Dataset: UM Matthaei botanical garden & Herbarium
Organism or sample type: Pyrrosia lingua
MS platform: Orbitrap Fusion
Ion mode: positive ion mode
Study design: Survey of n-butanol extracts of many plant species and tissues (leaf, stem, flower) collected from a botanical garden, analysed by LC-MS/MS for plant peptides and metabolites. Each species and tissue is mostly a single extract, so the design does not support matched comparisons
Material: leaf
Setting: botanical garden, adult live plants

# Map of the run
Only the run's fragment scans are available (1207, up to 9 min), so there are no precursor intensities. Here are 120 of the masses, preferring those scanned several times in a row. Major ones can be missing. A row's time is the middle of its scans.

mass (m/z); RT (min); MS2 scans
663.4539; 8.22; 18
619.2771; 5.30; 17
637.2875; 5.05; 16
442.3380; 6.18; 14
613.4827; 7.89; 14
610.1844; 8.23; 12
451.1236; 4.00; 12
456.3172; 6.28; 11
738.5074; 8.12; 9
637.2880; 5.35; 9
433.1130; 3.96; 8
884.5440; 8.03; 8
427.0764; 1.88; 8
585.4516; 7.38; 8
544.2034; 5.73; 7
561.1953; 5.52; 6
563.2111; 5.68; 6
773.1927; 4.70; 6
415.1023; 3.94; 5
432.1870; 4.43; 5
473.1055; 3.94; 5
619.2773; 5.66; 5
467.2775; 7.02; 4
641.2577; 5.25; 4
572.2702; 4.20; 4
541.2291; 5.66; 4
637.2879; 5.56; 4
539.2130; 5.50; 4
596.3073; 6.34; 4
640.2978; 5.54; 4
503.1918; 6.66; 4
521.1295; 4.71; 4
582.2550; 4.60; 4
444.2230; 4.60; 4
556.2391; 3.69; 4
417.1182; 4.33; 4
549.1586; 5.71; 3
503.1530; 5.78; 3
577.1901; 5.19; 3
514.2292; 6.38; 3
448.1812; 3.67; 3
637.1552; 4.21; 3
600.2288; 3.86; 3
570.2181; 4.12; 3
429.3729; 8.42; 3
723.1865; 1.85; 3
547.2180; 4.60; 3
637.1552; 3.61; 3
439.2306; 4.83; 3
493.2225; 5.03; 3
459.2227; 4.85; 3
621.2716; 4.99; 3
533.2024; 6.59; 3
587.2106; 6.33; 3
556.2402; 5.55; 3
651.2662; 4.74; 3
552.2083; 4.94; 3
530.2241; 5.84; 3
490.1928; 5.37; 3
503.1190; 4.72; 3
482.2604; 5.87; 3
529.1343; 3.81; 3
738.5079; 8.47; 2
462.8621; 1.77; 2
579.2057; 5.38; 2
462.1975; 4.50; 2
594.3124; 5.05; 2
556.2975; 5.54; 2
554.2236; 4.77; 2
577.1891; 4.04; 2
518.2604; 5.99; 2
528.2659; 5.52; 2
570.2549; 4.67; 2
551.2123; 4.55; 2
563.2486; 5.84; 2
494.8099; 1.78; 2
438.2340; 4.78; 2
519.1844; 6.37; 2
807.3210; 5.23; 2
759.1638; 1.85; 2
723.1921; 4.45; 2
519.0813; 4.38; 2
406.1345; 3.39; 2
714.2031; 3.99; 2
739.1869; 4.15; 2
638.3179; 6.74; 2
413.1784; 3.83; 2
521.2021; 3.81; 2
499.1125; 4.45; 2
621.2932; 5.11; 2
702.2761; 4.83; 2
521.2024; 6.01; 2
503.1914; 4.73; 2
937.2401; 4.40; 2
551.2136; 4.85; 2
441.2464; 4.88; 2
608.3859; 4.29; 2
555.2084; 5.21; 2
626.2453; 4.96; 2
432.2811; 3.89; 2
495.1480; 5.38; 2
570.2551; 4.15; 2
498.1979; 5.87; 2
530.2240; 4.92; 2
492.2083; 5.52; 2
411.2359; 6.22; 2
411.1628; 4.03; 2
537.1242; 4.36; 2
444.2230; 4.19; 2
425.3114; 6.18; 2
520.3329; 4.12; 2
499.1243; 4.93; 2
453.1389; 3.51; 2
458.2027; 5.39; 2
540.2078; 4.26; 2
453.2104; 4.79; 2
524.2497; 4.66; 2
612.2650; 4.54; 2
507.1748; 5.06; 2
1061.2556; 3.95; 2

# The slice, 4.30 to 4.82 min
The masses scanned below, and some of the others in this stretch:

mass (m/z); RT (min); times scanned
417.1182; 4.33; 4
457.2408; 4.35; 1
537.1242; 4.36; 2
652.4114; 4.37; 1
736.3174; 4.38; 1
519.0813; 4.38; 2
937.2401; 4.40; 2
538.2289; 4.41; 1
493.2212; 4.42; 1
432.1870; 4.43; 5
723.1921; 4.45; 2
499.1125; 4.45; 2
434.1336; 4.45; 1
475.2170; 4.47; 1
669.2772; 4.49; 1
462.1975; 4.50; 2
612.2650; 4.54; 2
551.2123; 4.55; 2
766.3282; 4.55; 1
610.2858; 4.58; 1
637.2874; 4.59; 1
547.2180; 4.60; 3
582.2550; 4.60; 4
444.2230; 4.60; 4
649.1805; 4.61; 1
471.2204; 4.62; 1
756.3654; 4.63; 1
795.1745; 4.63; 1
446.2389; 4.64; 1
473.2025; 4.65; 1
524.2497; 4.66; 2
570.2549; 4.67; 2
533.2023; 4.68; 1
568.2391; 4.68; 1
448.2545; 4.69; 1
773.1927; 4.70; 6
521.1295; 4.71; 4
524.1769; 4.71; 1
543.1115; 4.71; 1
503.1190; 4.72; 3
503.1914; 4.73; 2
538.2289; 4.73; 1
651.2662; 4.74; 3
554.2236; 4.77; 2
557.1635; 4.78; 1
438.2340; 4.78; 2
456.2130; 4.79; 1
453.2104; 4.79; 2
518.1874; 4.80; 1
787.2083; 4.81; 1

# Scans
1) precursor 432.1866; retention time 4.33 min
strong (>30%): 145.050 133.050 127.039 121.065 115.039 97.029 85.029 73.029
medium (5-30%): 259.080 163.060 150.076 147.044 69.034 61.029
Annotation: [M+NH4]+ of C19H26O10; a weak lead is Ptelatoside A, C=Cc1ccc(OC2OC(COC3OCC(O)C(O)C3O)C(O)C(O)C2O)cc1 or something close to it.
Peak assignments: 163.060: C6H11O5+ | 150.076: C5H12NO4+ | 147.044: C9H7O2+ | 145.050: C6H9O4+ | 133.050: C5H9O4+ | 127.039: C6H7O3+ | 121.065: C8H9O+ | 115.039: C5H7O3+ | 97.029: C5H5O2+ | 85.029: C4H5O2+ | 73.029: C3H5O2+ | 69.034: C4H5O+ | 61.029: C2H5O2+
Structure candidates for C19H26O10 [M+NH4]+, most likely first: Ptelatoside A, C=Cc1ccc(OC2OC(COC3OCC(O)C(O)C3O)C(O)C(O)C2O)cc1, p=33% | other, p=67%

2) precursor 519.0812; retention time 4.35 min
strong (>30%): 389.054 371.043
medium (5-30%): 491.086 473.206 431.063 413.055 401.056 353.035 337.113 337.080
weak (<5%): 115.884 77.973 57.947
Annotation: Tentative formulas, best first: C20H23O14S+ 0.10. Neutral losses: CO to 491.086.

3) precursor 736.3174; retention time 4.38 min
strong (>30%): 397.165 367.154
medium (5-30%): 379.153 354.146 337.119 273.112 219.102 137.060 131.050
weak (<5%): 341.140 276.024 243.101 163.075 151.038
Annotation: Tentative composition C36H50NO15+. This scan alone may not settle the call.
Peak assignments: 397.165: C23H25O6+ | 379.153: C23H23O5+ | 367.154: C22H23O5+ | 341.140: C20H21O5+ | 273.112: C16H17O4+ | 243.101: C15H15O3+ | 219.102: C13H15O3+ | 163.075: C10H11O2+ | 137.060: C8H9O2+ | 131.050: C9H7O+

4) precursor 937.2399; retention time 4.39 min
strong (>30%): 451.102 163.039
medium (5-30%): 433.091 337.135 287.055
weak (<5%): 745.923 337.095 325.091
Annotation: Tentative composition C40H50KO23+. This ion alone may not settle the call.
Peak assignments: 287.055: C15H11O6+ | 163.039: C9H7O3+

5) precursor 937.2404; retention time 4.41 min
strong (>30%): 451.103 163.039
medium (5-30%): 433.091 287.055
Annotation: Tentative composition C40H50KO23+. This ion alone may not settle the call.
Peak assignments: 287.055: C15H11O6+ | 163.039: C9H7O3+

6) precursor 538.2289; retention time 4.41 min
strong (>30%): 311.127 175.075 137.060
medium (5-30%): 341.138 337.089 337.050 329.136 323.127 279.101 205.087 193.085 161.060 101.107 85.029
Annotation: Likely Dehydrodiconiferyl alcohol 4-O-beta-D-glucopyranoside, COc1cc(C2Oc3c(OC)cc(C=CCO)cc3C2CO)ccc1OC1OC(CO)C(O)C(O)C1O or a close isomer (C26H32O11, [M+NH4]+). Likely class: 2-arylbenzofuran flavonoids.
Peak assignments: 279.101: C18H15O3+ | 205.087: C12H13O3+ | 175.075: C11H11O2+ | 161.060: C10H9O2+ | 137.060: C8H9O2+ | 85.029: C4H5O2+

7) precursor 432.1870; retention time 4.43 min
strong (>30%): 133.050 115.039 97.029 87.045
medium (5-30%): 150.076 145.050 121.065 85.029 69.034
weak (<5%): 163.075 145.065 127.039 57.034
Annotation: [M+NH4]+ of C19H26O10; a weak lead is C=Cc1ccc(OC2OC(COC3OCC(O)(CO)C3O)C(O)C(O)C2O)cc1 or something close to it.
Peak assignments: 150.076: C5H12NO4+ | 145.050: C6H9O4+ | 133.050: C5H9O4+ | 127.039: C6H7O3+ | 121.065: C8H9O+ | 115.039: C5H7O3+ | 97.029: C5H5O2+ | 87.045: C4H7O2+ | 85.029: C4H5O2+ | 69.034: C4H5O+ | 57.034: C3H5O+

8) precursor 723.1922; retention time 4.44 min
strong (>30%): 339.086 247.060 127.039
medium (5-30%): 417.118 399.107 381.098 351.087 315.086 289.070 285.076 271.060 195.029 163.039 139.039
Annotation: Likely formula C36H34O16 ([M+H]+, ion C36H35O16+).
Peak assignments: 417.118: C21H21O9+ | 399.107: C21H19O8+ | 381.098: C21H17O7+ | 351.087: C20H15O6+ | 339.086: C19H15O6+ | 289.070: C15H13O6+ | 285.076: C16H13O5+ | 271.060: C15H11O5+ | 247.060: C13H11O5+ | 195.029: C9H7O5+ | 163.039: C9H7O3+ | 139.039: C7H7O3+ | 127.039: C6H7O3+

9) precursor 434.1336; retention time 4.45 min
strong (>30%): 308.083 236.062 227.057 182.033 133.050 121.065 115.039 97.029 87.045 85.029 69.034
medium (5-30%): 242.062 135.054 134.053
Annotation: Low-mass fragments fit 121.065 C8H9O+, 115.039 C5H7O3+, 97.029 C5H5O2+, 87.045 C4H7O2+, 85.029 C4H5O2+, 69.034 C4H5O+.

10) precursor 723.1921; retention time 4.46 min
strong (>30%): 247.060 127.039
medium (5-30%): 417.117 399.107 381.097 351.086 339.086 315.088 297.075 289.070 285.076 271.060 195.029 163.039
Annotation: Likely formula C36H34O16 ([M+H]+, ion C36H35O16+). Likely class: Flavonoids.
Peak assignments: 417.117: C21H21O9+ | 399.107: C21H19O8+ | 381.097: C21H17O7+ | 351.086: C20H15O6+ | 339.086: C19H15O6+ | 315.088: C17H15O6+ | 297.075: C17H13O5+ | 289.070: C15H13O6+ | 285.076: C16H13O5+ | 271.060: C15H11O5+ | 247.060: C13H11O5+ | 195.029: C9H7O5+ | 163.039: C9H7O3+ | 127.039: C6H7O3+

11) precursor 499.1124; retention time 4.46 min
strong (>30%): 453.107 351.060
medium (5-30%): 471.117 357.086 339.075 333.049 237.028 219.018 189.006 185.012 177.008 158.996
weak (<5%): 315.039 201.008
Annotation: Neutral losses: CO to 471.117, CH2O2 to 453.107.

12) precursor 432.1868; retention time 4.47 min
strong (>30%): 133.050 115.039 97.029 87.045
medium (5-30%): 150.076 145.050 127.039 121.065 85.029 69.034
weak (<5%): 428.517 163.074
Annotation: [M+NH4]+ of C19H26O10; a weak lead is C=Cc1ccc(OC2OC(COC3OCC(O)(CO)C3O)C(O)C(O)C2O)cc1 or something close to it.
Peak assignments: 150.076: C5H12NO4+ | 145.050: C6H9O4+ | 133.050: C5H9O4+ | 127.039: C6H7O3+ | 121.065: C8H9O+ | 115.039: C5H7O3+ | 97.029: C5H5O2+ | 87.045: C4H7O2+ | 85.029: C4H5O2+ | 69.034: C4H5O+

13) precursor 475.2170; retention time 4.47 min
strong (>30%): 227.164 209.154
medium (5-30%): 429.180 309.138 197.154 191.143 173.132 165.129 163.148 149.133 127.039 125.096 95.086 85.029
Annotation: Likely formula C22H34O11 ([M+H]+, ion C22H35O11+).
Peak assignments: 227.164: C13H23O3+ | 209.154: C13H21O2+ | 197.154: C12H21O2+ | 191.143: C13H19O+ | 173.132: C13H17+ | 165.129: C11H17O+ | 163.148: C12H19+ | 149.133: C11H17+ | 127.039: C6H7O3+ | 125.096: C8H13O+ | 95.086: C7H11+ | 85.029: C4H5O2+

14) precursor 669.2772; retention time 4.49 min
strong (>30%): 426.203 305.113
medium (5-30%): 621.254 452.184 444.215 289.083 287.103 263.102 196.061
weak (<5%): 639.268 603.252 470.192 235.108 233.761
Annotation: Tentative composition C33H41N4O11+. This ion alone may not settle the call.
Peak assignments: 470.192: C24H28N3O7+ | 444.215: C23H30N3O6+ | 426.203: C23H28N3O5+ | 305.113: C15H17N2O5+ | 289.083: C14H13N2O5+ | 287.103: C15H15N2O4+ | 263.102: C13H15N2O4+ | 235.108: C12H15N2O3+ | 196.061: C9H10NO4+

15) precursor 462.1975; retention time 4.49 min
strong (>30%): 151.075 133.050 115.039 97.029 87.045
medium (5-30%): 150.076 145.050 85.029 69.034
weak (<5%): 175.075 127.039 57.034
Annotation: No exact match. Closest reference: a known compound, CC(C)=CCc1cc(OC2OC(COC3OCC(O)(CO)C3O)C(O)C(O)C2O)ccc1O ([M+NH4]+ 490.2283), shifted by -28.0313 (-C2H4). So [M+NH4]+ of C20H28O11. Treat the relationship as a lead only.
Peak assignments: 175.075: C11H11O2+ | 151.075: C9H11O2+ | 150.076: C5H12NO4+ | 145.050: C6H9O4+ | 133.050: C5H9O4+ | 127.039: C6H7O3+ | 115.039: C5H7O3+ | 97.029: C5H5O2+ | 87.045: C4H7O2+ | 85.029: C4H5O2+ | 69.034: C4H5O+ | 57.034: C3H5O+

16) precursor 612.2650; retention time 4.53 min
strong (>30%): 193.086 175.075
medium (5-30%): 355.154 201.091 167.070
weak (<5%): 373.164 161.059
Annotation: Likely formula C29H38O13 ([M+NH4]+, ion C29H42NO13+).
Peak assignments: 355.154: C21H23O5+ | 201.091: C13H13O2+ | 193.086: C11H13O3+ | 175.075: C11H11O2+ | 167.070: C9H11O3+

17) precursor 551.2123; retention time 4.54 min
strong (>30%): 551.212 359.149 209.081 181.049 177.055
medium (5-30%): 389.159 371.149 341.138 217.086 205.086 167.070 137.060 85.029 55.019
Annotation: Ion formula C27H35O12+; adduct and structure open.
Peak assignments: 551.212: C27H35O12+ precursor | 389.159: C21H25O7+ | 371.149: C21H23O6+ | 359.149: C20H23O6+ | 341.138: C20H21O5+ | 217.086: C13H13O3+ | 209.081: C11H13O4+ | 205.086: C12H13O3+ | 181.049: C9H9O4+ | 177.055: C10H9O3+ | 167.070: C9H11O3+ | 137.060: C8H9O2+ | 85.029: C4H5O2+ | 55.019: C3H3O+

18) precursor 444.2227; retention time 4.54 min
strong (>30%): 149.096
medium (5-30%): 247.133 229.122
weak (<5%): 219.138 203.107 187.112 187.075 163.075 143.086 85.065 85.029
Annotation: Likely formula C21H30O9 ([M+NH4]+, ion C21H34NO9+).
Peak assignments: 247.133: C15H19O3+ | 229.122: C15H17O2+ | 187.112: C13H15O+ | 149.096: C10H13O+ | 85.065: C5H9O+

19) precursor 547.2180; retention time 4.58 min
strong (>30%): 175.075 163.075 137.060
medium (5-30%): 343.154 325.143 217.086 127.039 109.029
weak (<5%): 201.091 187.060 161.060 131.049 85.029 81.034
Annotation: Ion formula C28H35O11+; adduct and structure open.
Peak assignments: 343.154: C20H23O5+ | 325.143: C20H21O4+ | 217.086: C13H13O3+ | 201.091: C13H13O2+ | 187.060: C8H11O5+ | 175.075: C11H11O2+ | 163.075: C10H11O2+ | 137.060: C8H9O2+ | 131.049: C9H7O+ | 127.039: C6H7O3+ | 109.029: C6H5O2+ | 85.029: C4H5O2+

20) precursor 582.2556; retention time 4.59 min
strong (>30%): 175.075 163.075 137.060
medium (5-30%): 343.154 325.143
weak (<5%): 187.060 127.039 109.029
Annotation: Likely formula C28H36O12 ([M+NH4]+, ion C28H40NO12+).
Peak assignments: 343.154: C20H23O5+ | 325.143: C20H21O4+ | 187.060: C8H11O5+ | 175.075: C11H11O2+ | 163.075: C10H11O2+ | 137.060: C8H9O2+ | 127.039: C6H7O3+

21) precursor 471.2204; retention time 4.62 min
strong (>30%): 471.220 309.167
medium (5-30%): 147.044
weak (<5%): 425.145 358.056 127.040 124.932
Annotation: Tentative composition C21H36NaO10+.
Peak assignments: 471.220: C21H36NaO10+ precursor | 309.167: C15H26NaO5+ | 147.044: C9H7O2+

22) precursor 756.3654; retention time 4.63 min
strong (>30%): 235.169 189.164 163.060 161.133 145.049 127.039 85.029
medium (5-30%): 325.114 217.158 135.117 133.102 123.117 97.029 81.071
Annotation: Low-mass fragments fit 161.133 C12H17+, 135.117 C10H15+, 133.102 C10H13+, 127.039 C6H7O3+, 123.117 C9H15+, 97.029 C5H5O2+, 85.029 C4H5O2+, 81.071 C6H9+.

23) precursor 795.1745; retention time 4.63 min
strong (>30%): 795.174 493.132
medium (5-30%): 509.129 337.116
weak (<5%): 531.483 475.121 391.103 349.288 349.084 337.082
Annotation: Likely formula C36H36O19 ([M+Na]+, ion C36H36NaO19+). Likely class: Flavonoids.
Peak assignments: 795.174: C36H36NaO19+ precursor | 493.132: C21H26NaO12+

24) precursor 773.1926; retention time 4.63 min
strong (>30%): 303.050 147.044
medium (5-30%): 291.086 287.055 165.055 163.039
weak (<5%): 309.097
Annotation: Appears at about the same time as scan 23, and together they fit one molecule, C36H36O19, as [M+Na]+ there and [M+H]+ here. The ion is then C36H37O19+.
Peak assignments: 309.097: C15H17O7+ | 303.050: C15H11O7+ | 291.086: C15H15O6+ | 287.055: C15H11O6+ | 165.055: C9H9O3+ | 163.039: C9H7O3+ | 147.044: C9H7O2+

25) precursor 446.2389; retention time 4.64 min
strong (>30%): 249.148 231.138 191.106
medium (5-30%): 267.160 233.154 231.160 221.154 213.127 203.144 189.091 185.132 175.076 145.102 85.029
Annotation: Likely formula C21H32O9 ([M+NH4]+, ion C21H36NO9+).
Peak assignments: 267.160: C15H23O4+ | 249.148: C15H21O3+ | 233.154: C15H21O2+ | 231.160: C12H23O4+ | 231.138: C15H19O2+ | 221.154: C14H21O2+ | 213.127: C15H17O+ | 203.144: C14H19O+ | 191.106: C12H15O2+ | 189.091: C12H13O2+ | 185.132: C14H17+ | 175.076: C11H11O2+ | 145.102: C11H13+ | 85.029: C4H5O2+

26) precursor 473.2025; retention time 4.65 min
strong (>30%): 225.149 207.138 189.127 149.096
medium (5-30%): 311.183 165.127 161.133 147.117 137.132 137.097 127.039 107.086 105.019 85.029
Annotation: Likely formula C22H32O11 ([M+H]+, ion C22H33O11+).
Peak assignments: 225.149: C13H21O3+ | 207.138: C13H19O2+ | 189.127: C13H17O+ | 165.127: C11H17O+ | 161.133: C12H17+ | 149.096: C10H13O+ | 147.117: C11H15+ | 137.132: C10H17+ | 137.097: C9H13O+ | 127.039: C6H7O3+ | 107.086: C8H11+ | 105.019: C3H5O4+ | 85.029: C4H5O2+

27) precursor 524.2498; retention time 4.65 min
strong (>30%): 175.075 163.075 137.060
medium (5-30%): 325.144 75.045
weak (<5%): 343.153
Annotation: Likely formula C26H34O10 ([M+NH4]+, ion C26H38NO10+).
Peak assignments: 175.075: C11H11O2+ | 163.075: C10H11O2+ | 137.060: C8H9O2+ | 75.045: C3H7O2+

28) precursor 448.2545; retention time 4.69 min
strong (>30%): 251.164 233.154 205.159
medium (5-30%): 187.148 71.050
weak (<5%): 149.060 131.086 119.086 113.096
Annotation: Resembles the [M+NH4]+ spectrum of a known compound (CC1=C(COC2OC(CO)C(O)C(O)C2O)C(C(CO)C(=O)O)CC1, m/z 380.1915); the precursor differs by +C5H8. Likely C21H34O9, observed as [M+NH4]+. Treat the relationship as a lead only.
Peak assignments: 251.164: C15H23O3+ | 233.154: C15H21O2+ | 205.159: C14H21O+ | 187.148: C14H19+ | 119.086: C9H11+

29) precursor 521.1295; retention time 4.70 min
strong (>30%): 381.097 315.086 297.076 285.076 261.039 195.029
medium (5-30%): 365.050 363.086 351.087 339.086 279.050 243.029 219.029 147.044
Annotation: Likely formula C24H24O13 ([M+H]+, ion C24H25O13+).
Peak assignments: 381.097: C21H17O7+ | 365.050: C16H13O10+ | 363.086: C21H15O6+ | 351.087: C20H15O6+ | 339.086: C19H15O6+ | 315.086: C17H15O6+ | 297.076: C17H13O5+ | 285.076: C16H13O5+ | 279.050: C13H11O7+ | 261.039: C13H9O6+ | 243.029: C13H7O5+ | 219.029: C11H7O5+ | 195.029: C9H7O5+ | 147.044: C9H7O2+

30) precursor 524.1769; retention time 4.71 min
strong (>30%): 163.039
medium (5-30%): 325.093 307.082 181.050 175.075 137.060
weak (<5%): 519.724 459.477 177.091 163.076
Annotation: Likely formula C24H26O12 ([M+NH4]+, ion C24H30NO12+).
Peak assignments: 325.093: C15H17O8+ | 307.082: C15H15O7+ | 181.050: C9H9O4+ | 177.091: C11H13O2+ | 175.075: C11H11O2+ | 163.039: C9H7O3+ | 137.060: C8H9O2+
Structure candidates for C24H26O12 [M+NH4]+, most likely first: O=C(O)CCc1ccc(OC2OC(COC(=O)C=Cc3ccc(O)c(O)c3)C(O)C(O)C2O)c(O)c1, p=26% | other, p=74%

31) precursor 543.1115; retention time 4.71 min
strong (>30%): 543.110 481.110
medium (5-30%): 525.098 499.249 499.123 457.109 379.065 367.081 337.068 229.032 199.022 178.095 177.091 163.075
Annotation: Elutes with scan 29, and together they fit one molecule, C24H24O13, as [M+H]+ there and [M+Na]+ here. The ion is then C24H24NaO13+.
Peak assignments: 543.110: C24H24NaO13+ precursor | 499.123: C23H24NaO11+ (loss of CO2) | 481.110: C23H22NaO10+ (loss of CH2O3) | 379.065: C15H16NaO10+ | 367.081: C18H16NaO7+ | 337.068: C17H14NaO6+ | 229.032: C7H10NaO7+ | 199.022: C6H8NaO6+ | 177.091: C11H13O2+
Structure candidates for C24H24O13 [M+Na]+, most likely first: O=C(O)CC(=O)OCC1OC(c2c(O)cc(O)c3c2OC(c2ccc(O)cc2)CC3=O)C(O)C(O)C1O (in silico), p=19% | O=C(O)CC(=O)OCC1OC(Oc2cc(O)c3c(c2)OC(c2ccc(O)cc2)CC3=O)C(O)C(O)C1O, p=5% | other, p=76%

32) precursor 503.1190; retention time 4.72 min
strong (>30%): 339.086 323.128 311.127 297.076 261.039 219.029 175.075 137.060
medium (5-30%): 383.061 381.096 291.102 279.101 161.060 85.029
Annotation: Comes out with scan 29, and the two masses fit one molecule, C24H24O13, as [M+H]+ there and [M+H-H2O]+ here. That would make the ion C24H23O12+.
Peak assignments: 383.061: C16H15O11+ | 381.096: C21H17O7+ | 323.128: C20H19O4+ | 311.127: C19H19O4+ | 297.076: C17H13O5+ | 291.102: C19H15O3+ | 279.101: C18H15O3+ | 261.039: C13H9O6+ | 219.029: C11H7O5+ | 175.075: C11H11O2+ | 161.060: C10H9O2+ | 137.060: C8H9O2+ | 85.029: C4H5O2+

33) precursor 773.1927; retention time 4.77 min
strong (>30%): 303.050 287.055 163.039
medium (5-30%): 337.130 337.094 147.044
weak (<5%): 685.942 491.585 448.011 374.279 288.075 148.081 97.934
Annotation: Elutes with scan 23, and the two masses fit one molecule, C36H36O19, as [M+Na]+ there and [M+H]+ here. The ion is then C36H37O19+.
Peak assignments: 337.130: C17H21O7+ | 303.050: C15H11O7+ | 287.055: C15H11O6+ | 163.039: C9H7O3+ | 147.044: C9H7O2+
Structure candidates for C36H36O19 [M+H]+, most likely first: O=C(C=Cc1ccc(O)c(O)c1)OCC1OC(Oc2c(-c3ccc(O)cc3)oc3cc(OC4OC(CO)C(O)C(O)C4O)cc(O)c3c2=O)C(O)C(O)C1O, p=7% | O=C(C=Cc1ccc(O)c(O)c1)OCC1OC(Oc2cc3c(O)cc(=O)cc-3oc2-c2ccc(O)c(O)c2)C(OC2OC(CO)C(O)C(O)C2O)C(O)C1O, p=5% | other, p=88%

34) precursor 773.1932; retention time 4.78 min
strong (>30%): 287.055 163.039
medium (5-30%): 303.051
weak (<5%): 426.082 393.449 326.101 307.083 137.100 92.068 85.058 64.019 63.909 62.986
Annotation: Comes out with scan 23, and the two masses fit one molecule, C36H36O19, as [M+Na]+ there and [M+H]+ here. That would make the ion C36H37O19+.
Peak assignments: 303.051: C15H11O7+ | 287.055: C15H11O6+ | 163.039: C9H7O3+
Structure candidates for C36H36O19 [M+H]+, most likely first: O=C(C=Cc1ccc(O)c(O)c1)OCC1OC(Oc2c(-c3ccc(O)cc3)oc3cc(OC4OC(CO)C(O)C(O)C4O)cc(O)c3c2=O)C(O)C(O)C1O, p=7% | O=C(C=Cc1ccc(O)c(O)c1)OCC1OC(Oc2cc3c(O)cc(=O)cc-3oc2-c2ccc(O)c(O)c2)C(OC2OC(CO)C(O)C(O)C2O)C(O)C1O, p=5% | other, p=88%

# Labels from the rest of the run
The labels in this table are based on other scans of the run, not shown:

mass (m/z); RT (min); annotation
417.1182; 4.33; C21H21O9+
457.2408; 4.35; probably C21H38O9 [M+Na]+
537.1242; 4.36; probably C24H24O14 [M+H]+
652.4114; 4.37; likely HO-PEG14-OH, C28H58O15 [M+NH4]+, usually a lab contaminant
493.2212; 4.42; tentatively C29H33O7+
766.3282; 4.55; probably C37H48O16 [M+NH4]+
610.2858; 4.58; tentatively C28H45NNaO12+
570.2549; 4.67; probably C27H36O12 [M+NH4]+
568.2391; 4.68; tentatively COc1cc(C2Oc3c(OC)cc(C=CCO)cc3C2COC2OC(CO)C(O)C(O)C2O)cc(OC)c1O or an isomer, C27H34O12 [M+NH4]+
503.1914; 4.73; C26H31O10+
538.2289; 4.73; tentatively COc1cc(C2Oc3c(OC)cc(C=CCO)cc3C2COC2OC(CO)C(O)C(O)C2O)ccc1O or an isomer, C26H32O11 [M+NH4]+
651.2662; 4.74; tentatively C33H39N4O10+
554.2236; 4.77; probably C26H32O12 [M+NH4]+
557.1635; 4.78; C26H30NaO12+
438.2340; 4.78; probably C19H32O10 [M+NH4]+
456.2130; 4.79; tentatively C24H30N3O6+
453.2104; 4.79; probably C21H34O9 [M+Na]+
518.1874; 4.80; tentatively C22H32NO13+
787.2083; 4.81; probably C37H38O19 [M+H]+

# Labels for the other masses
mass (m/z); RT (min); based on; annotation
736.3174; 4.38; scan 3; tentatively C36H50NO15+
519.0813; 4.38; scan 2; unassigned
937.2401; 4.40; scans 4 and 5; tentatively C40H50KO23+
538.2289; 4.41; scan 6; likely Dehydrodiconiferyl alcohol 4-O-beta-D-glucopyranoside or an isomer, C26H32O11 [M+NH4]+
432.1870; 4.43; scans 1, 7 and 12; tentatively Ptelatoside A or an isomer, C19H26O10 [M+NH4]+
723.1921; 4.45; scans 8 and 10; probably C36H34O16 [M+H]+
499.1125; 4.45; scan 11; unassigned
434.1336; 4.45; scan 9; unassigned
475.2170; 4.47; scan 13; probably C22H34O11 [M+H]+
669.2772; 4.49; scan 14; tentatively C33H41N4O11+
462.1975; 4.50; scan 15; probably C20H28O11 [M+NH4]+
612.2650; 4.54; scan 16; probably C29H38O13 [M+NH4]+
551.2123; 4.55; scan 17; C27H35O12+
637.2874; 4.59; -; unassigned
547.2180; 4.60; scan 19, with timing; probably [M+H-H2O]+ of the molecule that gives 582.2550 (C28H36O12)
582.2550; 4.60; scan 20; probably C28H36O12 [M+NH4]+
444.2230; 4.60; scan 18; probably C21H30O9 [M+NH4]+
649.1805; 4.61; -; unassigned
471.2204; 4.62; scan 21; tentatively C21H36NaO10+
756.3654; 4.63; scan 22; unassigned
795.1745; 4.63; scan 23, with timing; probably [M+Na]+ of the molecule that gives 773.1927 (C36H36O19)
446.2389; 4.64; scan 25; probably C21H32O9 [M+NH4]+
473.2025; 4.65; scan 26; probably C22H32O11 [M+H]+
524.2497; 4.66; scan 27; probably C26H34O10 [M+NH4]+
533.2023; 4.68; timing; probably [M+H-H2O]+ of the molecule that gives 568.2391 (C27H34O12)
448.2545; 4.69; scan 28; probably C21H34O9 [M+NH4]+
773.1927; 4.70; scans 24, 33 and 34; probably C36H36O19 [M+H]+
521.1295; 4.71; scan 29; probably C24H24O13 [M+H]+
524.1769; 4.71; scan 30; probably C24H26O12 [M+NH4]+
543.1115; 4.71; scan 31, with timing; probably [M+Na]+ of the molecule that gives 521.1295 (C24H24O13)
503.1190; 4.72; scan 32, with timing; probably [M+H-H2O]+ of the molecule that gives 521.1295 (C24H24O13)

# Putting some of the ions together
- At 4.60 min, 2 masses probably come from one molecule, C28H36O12: 582.2550 [M+NH4]+ and 547.2180 [M+H-H2O]+.
- At 4.68 min, 2 masses probably come from one molecule, tentatively COc1cc(C2Oc3c(OC)cc(C=CCO)cc3C2COC2OC(CO)C(O)C(O)C2O)cc(OC)c1O or an isomer (C27H34O12): 568.2391 [M+NH4]+ and 533.2023 [M+H-H2O]+.
- At 4.70 min, 2 masses probably come from one molecule, C36H36O19: 773.1927 [M+H]+ and 795.1745 [M+Na]+.
- At 4.71 min, 3 masses probably come from one molecule, C24H24O13: 521.1295 [M+H]+, 543.1115 [M+Na]+ and 503.1190 [M+H-H2O]+.